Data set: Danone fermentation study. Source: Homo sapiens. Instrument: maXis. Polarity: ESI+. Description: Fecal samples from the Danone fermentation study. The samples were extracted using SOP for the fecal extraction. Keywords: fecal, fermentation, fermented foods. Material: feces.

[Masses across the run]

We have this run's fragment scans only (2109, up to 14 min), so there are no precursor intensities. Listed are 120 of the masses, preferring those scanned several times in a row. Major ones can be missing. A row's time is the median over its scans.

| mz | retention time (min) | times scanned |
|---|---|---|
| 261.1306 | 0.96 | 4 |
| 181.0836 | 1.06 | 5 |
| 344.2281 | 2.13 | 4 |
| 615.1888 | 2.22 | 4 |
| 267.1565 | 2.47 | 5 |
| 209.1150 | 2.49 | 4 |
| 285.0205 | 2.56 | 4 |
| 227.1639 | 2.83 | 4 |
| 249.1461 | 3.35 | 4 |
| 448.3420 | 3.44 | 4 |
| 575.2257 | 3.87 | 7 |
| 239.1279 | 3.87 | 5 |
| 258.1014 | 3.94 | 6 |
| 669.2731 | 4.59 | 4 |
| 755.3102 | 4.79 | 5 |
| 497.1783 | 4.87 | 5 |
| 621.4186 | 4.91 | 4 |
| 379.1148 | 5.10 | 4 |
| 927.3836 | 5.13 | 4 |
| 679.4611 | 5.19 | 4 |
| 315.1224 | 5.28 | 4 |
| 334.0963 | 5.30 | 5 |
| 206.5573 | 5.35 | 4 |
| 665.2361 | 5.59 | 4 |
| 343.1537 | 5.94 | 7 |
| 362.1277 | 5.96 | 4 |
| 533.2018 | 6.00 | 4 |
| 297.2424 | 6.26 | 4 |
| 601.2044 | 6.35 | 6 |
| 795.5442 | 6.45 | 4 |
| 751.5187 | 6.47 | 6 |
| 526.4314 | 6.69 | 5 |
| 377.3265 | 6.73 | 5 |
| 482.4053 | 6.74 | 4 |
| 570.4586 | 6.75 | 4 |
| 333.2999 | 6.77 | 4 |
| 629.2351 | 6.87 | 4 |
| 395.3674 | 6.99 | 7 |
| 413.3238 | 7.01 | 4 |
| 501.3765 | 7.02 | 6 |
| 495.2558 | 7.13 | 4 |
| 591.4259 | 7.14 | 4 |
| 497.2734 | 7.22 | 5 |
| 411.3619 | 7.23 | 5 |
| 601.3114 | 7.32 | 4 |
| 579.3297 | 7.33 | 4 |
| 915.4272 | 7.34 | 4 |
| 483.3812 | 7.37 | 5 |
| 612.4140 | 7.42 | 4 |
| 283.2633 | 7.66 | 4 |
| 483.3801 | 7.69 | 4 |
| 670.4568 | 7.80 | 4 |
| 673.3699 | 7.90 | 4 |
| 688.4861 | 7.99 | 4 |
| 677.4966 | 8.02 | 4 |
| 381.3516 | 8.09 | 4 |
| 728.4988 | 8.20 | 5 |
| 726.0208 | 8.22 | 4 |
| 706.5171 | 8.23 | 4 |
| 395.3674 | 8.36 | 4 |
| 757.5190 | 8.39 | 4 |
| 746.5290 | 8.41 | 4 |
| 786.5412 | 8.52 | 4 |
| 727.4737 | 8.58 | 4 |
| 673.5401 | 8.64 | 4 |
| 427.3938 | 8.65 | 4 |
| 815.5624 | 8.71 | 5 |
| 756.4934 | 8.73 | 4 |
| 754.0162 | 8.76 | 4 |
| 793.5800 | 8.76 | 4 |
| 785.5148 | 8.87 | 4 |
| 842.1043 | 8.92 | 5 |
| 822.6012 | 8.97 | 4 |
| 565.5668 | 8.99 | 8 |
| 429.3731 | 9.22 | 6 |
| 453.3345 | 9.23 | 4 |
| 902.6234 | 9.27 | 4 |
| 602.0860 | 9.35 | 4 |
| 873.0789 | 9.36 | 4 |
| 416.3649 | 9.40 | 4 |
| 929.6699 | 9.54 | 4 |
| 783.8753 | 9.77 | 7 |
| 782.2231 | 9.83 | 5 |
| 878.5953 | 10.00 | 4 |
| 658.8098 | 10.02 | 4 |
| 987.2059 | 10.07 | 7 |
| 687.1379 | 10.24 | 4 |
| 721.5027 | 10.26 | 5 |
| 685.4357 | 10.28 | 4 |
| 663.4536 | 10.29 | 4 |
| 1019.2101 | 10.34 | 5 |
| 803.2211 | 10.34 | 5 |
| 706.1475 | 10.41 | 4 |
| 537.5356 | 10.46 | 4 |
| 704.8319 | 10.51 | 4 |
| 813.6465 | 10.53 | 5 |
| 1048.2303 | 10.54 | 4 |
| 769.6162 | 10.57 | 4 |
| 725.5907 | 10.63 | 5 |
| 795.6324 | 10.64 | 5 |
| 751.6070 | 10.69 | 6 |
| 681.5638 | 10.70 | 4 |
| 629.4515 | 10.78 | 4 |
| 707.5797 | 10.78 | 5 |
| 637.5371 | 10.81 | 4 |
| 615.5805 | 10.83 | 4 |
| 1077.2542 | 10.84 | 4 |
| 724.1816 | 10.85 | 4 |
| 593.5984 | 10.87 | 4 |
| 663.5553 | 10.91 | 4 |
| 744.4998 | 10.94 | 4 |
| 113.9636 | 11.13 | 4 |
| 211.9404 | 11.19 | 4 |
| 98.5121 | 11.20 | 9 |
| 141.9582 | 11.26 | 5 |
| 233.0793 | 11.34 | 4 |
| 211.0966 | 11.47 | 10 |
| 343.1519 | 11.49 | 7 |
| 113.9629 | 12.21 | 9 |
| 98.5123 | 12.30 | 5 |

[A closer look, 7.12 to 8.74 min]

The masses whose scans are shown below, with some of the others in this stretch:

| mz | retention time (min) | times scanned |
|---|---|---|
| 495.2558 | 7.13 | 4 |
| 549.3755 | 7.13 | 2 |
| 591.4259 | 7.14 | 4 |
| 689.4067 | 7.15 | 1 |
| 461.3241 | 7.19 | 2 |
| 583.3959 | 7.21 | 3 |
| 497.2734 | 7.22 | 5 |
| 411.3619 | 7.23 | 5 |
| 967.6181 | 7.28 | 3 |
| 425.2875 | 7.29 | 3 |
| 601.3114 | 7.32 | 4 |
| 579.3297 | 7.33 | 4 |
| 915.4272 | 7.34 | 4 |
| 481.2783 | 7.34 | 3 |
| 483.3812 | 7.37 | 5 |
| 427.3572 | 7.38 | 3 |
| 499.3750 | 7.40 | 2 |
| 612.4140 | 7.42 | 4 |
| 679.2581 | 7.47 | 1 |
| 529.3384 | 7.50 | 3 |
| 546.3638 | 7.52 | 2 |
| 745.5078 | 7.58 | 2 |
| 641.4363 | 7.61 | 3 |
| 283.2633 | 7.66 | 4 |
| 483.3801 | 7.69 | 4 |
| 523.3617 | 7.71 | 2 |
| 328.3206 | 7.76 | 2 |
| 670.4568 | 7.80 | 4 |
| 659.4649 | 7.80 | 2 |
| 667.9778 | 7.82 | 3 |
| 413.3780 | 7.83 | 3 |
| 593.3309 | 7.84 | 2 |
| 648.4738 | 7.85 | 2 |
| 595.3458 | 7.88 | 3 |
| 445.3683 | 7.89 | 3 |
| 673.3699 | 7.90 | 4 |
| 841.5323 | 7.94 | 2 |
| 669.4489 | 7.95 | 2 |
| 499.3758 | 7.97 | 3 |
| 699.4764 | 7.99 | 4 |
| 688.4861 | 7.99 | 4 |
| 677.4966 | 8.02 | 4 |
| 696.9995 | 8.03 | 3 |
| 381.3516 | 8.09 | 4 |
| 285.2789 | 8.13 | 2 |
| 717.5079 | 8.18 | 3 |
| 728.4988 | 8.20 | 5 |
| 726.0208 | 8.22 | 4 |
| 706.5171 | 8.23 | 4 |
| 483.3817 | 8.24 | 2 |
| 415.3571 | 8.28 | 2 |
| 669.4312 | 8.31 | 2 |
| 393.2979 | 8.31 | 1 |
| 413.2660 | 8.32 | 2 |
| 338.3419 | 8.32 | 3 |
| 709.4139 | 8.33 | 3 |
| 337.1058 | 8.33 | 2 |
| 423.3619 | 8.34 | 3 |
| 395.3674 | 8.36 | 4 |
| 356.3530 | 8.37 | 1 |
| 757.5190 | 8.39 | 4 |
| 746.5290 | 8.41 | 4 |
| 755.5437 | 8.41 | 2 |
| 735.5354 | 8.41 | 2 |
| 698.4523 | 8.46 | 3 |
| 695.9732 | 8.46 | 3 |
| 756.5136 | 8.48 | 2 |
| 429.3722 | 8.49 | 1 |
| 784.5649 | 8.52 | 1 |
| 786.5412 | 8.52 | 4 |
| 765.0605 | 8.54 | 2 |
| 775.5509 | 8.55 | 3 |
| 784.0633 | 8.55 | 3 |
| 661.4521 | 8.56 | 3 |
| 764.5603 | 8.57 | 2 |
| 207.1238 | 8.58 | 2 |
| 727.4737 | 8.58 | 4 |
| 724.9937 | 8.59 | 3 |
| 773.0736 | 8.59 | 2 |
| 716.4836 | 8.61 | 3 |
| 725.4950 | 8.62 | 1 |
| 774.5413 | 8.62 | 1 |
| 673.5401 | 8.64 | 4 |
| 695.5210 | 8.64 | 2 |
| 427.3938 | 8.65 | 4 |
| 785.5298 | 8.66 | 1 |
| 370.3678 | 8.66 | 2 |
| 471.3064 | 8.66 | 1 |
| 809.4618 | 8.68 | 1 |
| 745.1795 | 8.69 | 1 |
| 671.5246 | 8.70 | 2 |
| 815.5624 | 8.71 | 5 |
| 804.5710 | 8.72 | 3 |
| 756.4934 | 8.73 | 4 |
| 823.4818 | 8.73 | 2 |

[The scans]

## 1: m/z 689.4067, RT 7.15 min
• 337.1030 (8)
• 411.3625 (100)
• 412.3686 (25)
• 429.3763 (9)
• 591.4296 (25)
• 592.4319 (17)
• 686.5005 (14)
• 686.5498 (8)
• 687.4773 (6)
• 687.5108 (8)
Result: Ion formula probably C35H62O11P+. This scan alone may not settle the call.
Fragment ions: 592.4319 C35H60O7+•; 411.3625 C29H47O+; 337.1030 C13H22O8P+

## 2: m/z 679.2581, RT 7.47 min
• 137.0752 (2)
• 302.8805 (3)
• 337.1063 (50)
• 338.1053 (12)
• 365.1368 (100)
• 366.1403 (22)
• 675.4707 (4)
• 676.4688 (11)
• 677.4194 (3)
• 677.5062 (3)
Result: Ranked ion formulas (unconfirmed): C31H44NaO15+, score 0.11.

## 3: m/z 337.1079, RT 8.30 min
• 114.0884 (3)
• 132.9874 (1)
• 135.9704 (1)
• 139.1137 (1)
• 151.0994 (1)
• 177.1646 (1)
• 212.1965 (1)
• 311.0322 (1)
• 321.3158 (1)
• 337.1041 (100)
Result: Unknown.

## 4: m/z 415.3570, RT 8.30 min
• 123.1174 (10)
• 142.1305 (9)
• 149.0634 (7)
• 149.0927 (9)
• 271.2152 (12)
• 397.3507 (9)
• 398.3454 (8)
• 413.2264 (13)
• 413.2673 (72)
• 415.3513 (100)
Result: Small ions: 123.1174 C9H15+.

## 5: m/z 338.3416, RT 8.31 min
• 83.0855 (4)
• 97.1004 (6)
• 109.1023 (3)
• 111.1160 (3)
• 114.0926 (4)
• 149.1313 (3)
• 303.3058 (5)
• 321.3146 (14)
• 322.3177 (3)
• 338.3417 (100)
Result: Tentatively the lipid FA 22:1 amide (C22H43NO, [M+H]+). This scan alone may not settle the call.
Fragment ions: 338.3417 precursor; 321.3146 C22H41O+; 303.3058 C22H39+; 111.1160 C8H15+; 97.1004 C7H13+; 83.0855 C6H11+

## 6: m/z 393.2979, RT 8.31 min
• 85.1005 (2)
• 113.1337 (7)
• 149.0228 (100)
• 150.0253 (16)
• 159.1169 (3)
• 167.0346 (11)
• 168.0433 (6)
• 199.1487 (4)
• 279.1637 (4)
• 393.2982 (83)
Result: Ion formula probably C24H41O4+. This scan alone may not settle the call.
Fragment ions: 393.2982 precursor; 167.0346 C8H7O4+; 149.0228 C8H5O3+

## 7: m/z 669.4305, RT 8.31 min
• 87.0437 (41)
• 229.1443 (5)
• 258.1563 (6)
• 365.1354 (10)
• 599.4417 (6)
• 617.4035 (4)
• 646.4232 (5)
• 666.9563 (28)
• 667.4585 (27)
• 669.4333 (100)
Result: Small ions: 87.0437 C4H7O2+.

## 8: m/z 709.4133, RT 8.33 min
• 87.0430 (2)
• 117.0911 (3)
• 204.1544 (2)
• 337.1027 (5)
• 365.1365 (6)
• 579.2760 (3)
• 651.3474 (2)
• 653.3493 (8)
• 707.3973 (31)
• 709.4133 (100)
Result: Mass differences fit C4H8 to 653.3493. Small ions: 117.0911 C6H13O2+, 87.0430 C4H7O2+.

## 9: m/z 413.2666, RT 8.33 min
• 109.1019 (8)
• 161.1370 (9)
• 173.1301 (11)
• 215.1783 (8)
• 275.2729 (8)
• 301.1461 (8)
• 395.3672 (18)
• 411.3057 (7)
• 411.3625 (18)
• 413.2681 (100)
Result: Ion formula probably C24H38NaO4+. This scan alone may not settle the call.

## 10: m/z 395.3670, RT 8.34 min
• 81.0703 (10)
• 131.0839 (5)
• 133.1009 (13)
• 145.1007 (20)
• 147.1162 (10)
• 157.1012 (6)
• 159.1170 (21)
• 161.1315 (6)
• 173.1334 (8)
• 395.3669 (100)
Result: Ion formula probably C29H47+. Likely class: Steroids and steroid derivatives.
Fragment ions: 395.3669 precursor; 161.1315 C12H17+; 159.1170 C12H15+; 157.1012 C12H13+; 147.1162 C11H15+; 145.1007 C11H13+; 133.1009 C10H13+; 81.0703 C6H9+
Candidates, with the chance of each: Ikshusterol, CCC(CCC(C)C1CCC2C3C(O)C=C4CC(O)CCC4(C)C3CCC12C)C(C)C as [M+H-2H2O]+ (0.19); Stigmast-4-ene-3,6-diol, CCC(CCC(C)C1CCC2C3CC(O)C4=CC(O)CCC4(C)C3CCC12C)C(C)C as [M+H-2H2O]+ (0.04); CCC(CCC(C)C1CCC2C3C=CC4=CC=CCC4(C)C3CCC12C)C(C)C as [M+H]+ (0.04); not listed (0.73)

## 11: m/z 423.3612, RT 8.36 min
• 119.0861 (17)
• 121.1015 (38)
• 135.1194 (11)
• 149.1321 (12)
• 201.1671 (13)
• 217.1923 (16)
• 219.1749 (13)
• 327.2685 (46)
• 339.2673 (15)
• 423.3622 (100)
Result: C30H47O+; most likely C30H46O as [M+H]+. No structure assigned.
Fragment ions: 423.3622 precursor; 339.2673 C24H35O+; 327.2685 C23H35O+; 219.1749 C15H23O+; 149.1321 C11H17+; 121.1015 C9H13+; 119.0861 C9H11+

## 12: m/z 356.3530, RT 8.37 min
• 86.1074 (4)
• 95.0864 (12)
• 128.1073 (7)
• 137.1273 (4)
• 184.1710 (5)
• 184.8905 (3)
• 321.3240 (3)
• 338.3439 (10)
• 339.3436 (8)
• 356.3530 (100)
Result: Ion formula probably C22H46NO2+.

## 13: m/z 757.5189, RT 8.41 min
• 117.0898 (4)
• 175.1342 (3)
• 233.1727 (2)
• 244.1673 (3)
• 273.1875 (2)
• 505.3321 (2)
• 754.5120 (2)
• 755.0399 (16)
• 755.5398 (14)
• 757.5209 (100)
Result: Ion formula probably C41H75NO9P+. What was isolated is the M+1 isotope of that ion.

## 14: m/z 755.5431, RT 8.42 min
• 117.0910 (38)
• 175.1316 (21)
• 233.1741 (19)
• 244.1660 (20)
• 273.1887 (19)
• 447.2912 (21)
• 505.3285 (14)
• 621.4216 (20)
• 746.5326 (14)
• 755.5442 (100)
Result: Small ions: 117.0910 C6H13O2+.

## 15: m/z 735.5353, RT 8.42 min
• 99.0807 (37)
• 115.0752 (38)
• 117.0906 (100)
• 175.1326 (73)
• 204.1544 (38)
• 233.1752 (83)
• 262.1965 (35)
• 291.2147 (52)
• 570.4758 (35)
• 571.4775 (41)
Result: Small ions: 99.0807 C6H11O+.

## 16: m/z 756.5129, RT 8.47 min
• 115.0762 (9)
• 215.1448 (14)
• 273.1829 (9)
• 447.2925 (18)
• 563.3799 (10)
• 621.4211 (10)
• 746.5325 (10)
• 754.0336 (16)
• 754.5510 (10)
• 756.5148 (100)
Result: Ion formula probably C41H75NO9P+. This scan alone may not settle the call.

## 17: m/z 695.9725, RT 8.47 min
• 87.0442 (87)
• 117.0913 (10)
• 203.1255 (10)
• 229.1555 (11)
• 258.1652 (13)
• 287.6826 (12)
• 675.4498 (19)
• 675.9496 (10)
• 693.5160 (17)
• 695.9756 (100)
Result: Ranked ion formulas (unconfirmed): C15H24BrClN3O21+, score 0.60. Top candidate: [M+H]+ of C15H23BrClN3O21. Assuming C15H24BrClN3O21+: fragment formulas: 117.0913 C6H13O2+, 87.0442 C4H7O2+.

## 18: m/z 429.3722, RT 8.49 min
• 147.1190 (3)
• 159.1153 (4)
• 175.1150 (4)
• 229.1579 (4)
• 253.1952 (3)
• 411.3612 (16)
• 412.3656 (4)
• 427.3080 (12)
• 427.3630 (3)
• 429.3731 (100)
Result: Ion formula C29H49O2+; adduct and structure open.

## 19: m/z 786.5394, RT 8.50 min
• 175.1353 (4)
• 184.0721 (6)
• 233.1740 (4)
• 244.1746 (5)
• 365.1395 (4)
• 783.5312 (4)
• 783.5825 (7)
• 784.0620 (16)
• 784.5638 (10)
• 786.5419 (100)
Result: Ion formula probably C46H77NO7P+. This scan alone may not settle the call.

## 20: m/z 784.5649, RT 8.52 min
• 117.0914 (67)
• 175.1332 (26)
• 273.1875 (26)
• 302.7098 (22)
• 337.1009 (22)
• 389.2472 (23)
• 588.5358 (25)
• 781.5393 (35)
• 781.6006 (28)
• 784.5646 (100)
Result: Small ions: 117.0914 C6H13O2+.

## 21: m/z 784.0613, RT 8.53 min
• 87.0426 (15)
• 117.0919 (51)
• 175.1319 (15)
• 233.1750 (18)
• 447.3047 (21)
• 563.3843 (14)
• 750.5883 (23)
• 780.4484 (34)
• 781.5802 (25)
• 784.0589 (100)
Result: No annotation.

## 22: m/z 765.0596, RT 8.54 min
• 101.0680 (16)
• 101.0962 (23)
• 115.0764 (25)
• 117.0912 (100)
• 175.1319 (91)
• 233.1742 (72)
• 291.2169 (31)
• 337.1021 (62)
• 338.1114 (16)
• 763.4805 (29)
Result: Small ions: 117.0912 C6H13O2+, 101.0962 C6H13O+.

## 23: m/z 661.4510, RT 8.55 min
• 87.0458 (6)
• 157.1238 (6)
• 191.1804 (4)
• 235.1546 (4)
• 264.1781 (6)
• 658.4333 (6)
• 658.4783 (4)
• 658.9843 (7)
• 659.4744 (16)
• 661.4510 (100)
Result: Unknown.

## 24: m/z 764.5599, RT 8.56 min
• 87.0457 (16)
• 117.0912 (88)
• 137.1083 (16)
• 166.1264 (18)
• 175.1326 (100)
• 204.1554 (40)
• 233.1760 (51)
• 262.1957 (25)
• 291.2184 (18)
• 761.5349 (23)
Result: Tentatively the lipid PC 36:4 (C44H80NO8P, [M+H-H2O]+). This scan alone may not settle the call.
Fragment ions: 291.2184 C18H29NO2+•; 233.1760 C15H23NO+•; 175.1326 C9H19O3+; 117.0912 C6H13O2+

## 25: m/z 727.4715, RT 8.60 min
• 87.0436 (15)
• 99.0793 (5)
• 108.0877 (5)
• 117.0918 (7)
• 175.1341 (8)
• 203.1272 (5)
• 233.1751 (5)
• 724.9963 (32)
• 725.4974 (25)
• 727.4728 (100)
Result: Small ions: 117.0918 C6H13O2+, 87.0436 C4H7O2+.

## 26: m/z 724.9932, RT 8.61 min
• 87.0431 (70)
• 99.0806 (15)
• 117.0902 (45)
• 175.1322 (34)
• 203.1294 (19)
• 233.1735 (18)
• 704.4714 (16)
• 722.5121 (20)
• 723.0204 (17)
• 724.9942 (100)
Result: Small ions: 99.0806 C6H11O+, 87.0431 C4H7O2+.

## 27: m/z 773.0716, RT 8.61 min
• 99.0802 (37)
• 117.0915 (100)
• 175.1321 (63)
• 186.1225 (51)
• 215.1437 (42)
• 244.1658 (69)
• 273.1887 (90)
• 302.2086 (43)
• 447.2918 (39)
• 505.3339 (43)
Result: Small ions: 117.0915 C6H13O2+.

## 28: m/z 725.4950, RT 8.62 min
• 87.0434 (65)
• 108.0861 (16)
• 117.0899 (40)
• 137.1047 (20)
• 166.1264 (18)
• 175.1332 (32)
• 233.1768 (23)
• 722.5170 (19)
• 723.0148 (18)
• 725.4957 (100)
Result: Small ions: 87.0434 C4H7O2+.

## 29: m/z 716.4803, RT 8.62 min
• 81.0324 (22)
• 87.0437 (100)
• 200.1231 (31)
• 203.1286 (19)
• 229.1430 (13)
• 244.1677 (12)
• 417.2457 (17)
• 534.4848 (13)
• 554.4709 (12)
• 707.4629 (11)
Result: Small ions: 87.0437 C4H7O2+.

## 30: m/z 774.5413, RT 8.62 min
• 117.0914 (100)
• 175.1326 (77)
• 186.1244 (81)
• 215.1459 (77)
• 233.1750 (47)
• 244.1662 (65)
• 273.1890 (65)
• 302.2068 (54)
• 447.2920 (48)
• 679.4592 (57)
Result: Small ions: 117.0914 C6H13O2+.

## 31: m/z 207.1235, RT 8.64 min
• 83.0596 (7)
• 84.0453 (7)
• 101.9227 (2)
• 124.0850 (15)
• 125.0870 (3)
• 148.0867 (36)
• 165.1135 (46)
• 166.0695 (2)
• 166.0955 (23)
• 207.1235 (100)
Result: Ion formula C10H15N4O+; adduct and structure open. This scan alone may not settle the call.
Fragment ions: 207.1235 precursor; 165.1135 C8H13N4+; 148.0867 C8H10N3+; 84.0453 C4H6NO+; 83.0596 C4H7N2+

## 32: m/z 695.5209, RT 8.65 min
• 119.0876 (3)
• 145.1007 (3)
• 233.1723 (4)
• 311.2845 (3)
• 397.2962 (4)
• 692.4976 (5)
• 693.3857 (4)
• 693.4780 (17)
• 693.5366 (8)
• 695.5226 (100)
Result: Ion formula probably C42H72NaO6+. This ion alone may not settle the call.

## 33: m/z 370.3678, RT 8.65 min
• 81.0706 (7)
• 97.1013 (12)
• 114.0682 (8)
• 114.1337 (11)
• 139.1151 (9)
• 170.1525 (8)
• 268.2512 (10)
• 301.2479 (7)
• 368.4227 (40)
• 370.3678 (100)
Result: Ion formula probably C23H48NO2+.

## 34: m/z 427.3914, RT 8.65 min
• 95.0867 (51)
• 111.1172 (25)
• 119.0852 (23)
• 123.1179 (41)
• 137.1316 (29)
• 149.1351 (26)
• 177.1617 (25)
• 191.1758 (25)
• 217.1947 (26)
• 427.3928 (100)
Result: Ion formula probably C30H51O+.

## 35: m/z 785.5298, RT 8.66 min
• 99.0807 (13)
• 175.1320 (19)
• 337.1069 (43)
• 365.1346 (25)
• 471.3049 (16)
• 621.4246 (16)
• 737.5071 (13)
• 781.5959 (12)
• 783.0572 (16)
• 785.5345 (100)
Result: Small ions: 99.0807 C6H11O+.

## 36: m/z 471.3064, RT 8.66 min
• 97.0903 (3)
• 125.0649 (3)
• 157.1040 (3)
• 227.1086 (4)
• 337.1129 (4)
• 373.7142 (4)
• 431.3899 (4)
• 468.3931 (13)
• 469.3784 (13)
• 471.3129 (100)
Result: Unknown.

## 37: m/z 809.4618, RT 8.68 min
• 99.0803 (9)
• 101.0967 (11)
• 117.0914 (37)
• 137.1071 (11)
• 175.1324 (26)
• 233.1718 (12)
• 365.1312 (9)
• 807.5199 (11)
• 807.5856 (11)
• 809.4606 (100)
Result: Small ions: 137.1071 C8H13N2+, 117.0914 C6H13O2+, 101.0967 C6H13O+.

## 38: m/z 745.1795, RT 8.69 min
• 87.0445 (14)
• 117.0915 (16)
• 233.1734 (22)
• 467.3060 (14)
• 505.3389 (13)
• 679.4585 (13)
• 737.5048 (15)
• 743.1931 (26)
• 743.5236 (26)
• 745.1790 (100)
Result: Small ions: 117.0915 C6H13O2+, 87.0445 C4H7O2+.

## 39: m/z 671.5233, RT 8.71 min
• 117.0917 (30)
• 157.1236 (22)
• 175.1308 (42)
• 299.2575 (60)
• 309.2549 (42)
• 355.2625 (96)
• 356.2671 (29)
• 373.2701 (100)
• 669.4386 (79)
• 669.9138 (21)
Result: Ion formula C42H71O6+; adduct and structure open. This scan alone may not settle the call.

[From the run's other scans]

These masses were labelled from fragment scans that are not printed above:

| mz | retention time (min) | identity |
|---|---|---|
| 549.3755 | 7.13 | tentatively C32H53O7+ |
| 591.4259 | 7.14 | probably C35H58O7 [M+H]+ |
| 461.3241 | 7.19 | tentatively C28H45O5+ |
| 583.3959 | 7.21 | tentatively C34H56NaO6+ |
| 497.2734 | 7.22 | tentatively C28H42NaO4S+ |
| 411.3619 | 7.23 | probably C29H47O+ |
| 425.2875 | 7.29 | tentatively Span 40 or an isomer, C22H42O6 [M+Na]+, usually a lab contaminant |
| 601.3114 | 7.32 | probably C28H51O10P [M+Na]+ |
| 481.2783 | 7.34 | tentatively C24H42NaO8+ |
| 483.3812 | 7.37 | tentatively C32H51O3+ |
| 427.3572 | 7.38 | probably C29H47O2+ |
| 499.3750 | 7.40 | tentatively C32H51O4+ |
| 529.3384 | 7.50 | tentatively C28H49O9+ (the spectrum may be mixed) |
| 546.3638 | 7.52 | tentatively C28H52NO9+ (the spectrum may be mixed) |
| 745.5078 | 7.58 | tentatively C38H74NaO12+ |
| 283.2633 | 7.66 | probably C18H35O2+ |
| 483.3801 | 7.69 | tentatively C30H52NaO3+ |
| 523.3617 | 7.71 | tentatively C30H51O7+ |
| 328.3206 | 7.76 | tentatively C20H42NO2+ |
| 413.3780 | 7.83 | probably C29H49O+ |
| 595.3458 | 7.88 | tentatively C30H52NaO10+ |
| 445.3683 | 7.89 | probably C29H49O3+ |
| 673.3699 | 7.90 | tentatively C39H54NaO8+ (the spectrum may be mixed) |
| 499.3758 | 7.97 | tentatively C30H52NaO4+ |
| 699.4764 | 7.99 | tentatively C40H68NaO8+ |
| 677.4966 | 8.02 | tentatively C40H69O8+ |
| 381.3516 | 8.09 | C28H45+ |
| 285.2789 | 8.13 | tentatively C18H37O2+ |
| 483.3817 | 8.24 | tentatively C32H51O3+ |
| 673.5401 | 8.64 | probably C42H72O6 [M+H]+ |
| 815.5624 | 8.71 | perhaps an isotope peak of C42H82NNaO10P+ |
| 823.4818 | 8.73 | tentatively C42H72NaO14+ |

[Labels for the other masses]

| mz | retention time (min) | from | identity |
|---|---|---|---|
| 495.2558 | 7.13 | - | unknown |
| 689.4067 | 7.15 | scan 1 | tentatively C35H62O11P+ |
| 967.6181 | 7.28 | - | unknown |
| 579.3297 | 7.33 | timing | probably [M+H]+ of the molecule that gives 601.3114 (C28H51O10P) |
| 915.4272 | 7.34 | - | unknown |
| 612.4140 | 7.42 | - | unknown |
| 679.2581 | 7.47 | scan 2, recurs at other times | unknown (perhaps background, or a peak's tail) |
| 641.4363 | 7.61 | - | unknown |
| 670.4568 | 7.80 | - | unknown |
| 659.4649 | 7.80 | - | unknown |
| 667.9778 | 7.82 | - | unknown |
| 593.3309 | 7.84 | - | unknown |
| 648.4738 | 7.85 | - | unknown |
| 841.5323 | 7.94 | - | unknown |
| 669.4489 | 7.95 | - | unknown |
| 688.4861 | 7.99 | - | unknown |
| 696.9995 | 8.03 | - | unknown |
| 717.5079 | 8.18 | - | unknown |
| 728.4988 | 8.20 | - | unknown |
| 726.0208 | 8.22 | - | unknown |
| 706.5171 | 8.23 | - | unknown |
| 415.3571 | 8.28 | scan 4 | unknown |
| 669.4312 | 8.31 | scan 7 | unknown |
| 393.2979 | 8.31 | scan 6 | tentatively C24H41O4+ |
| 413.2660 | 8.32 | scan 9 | tentatively C24H38NaO4+ |
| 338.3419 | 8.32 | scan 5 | tentatively FA 22:1 amide, C22H43NO [M+H]+, usually a lab contaminant |
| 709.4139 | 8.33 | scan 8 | unknown |
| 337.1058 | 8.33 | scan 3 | unknown |
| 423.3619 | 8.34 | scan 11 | probably C30H46O [M+H]+ |
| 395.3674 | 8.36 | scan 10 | tentatively C29H47+ |
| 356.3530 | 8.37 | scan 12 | tentatively C22H46NO2+ |
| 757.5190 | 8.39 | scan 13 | perhaps an isotope peak of C41H75NO9P+ |
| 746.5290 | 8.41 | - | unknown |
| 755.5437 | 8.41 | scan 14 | unknown |
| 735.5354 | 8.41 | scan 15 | unknown |
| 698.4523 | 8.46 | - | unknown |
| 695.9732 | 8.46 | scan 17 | unknown |
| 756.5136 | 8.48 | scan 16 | tentatively C41H75NO9P+ |
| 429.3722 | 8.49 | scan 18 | probably C29H49O2+ |
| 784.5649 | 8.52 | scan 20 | unknown |
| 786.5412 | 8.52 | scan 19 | tentatively C46H77NO7P+ |
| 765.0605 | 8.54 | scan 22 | unknown |
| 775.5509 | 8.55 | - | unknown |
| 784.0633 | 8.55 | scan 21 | unknown |
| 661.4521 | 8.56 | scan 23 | unknown |
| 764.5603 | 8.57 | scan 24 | tentatively PC 36:4, C44H80NO8P [M+H-H2O]+ |
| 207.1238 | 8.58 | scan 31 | probably C10H15N4O+ |
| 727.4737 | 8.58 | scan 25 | unknown |
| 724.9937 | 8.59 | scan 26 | unknown |
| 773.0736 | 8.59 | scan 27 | unknown |
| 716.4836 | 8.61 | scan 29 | unknown |
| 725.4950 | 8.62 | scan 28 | unknown |
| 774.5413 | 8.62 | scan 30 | unknown |
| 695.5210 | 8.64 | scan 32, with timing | probably [M+Na]+ of the molecule that gives 673.5401 (C42H72O6) |
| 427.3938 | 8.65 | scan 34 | tentatively C30H51O+ |
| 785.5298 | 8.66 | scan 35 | unknown |
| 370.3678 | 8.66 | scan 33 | tentatively C23H48NO2+ |
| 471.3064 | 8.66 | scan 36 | unknown |
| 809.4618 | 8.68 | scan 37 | unknown |
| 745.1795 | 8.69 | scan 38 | unknown |
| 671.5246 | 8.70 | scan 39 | probably C42H71O6+ |
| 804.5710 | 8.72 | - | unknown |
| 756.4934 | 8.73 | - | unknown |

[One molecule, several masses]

- At 7.32 min, 2 masses probably come from one molecule, C28H51O10P: 601.3114 [M+Na]+ and 579.3297 [M+H]+.
- At 8.64 min, 2 masses probably come from one molecule, C42H72O6: 673.5401 [M+H]+ and 695.5210 [M+Na]+.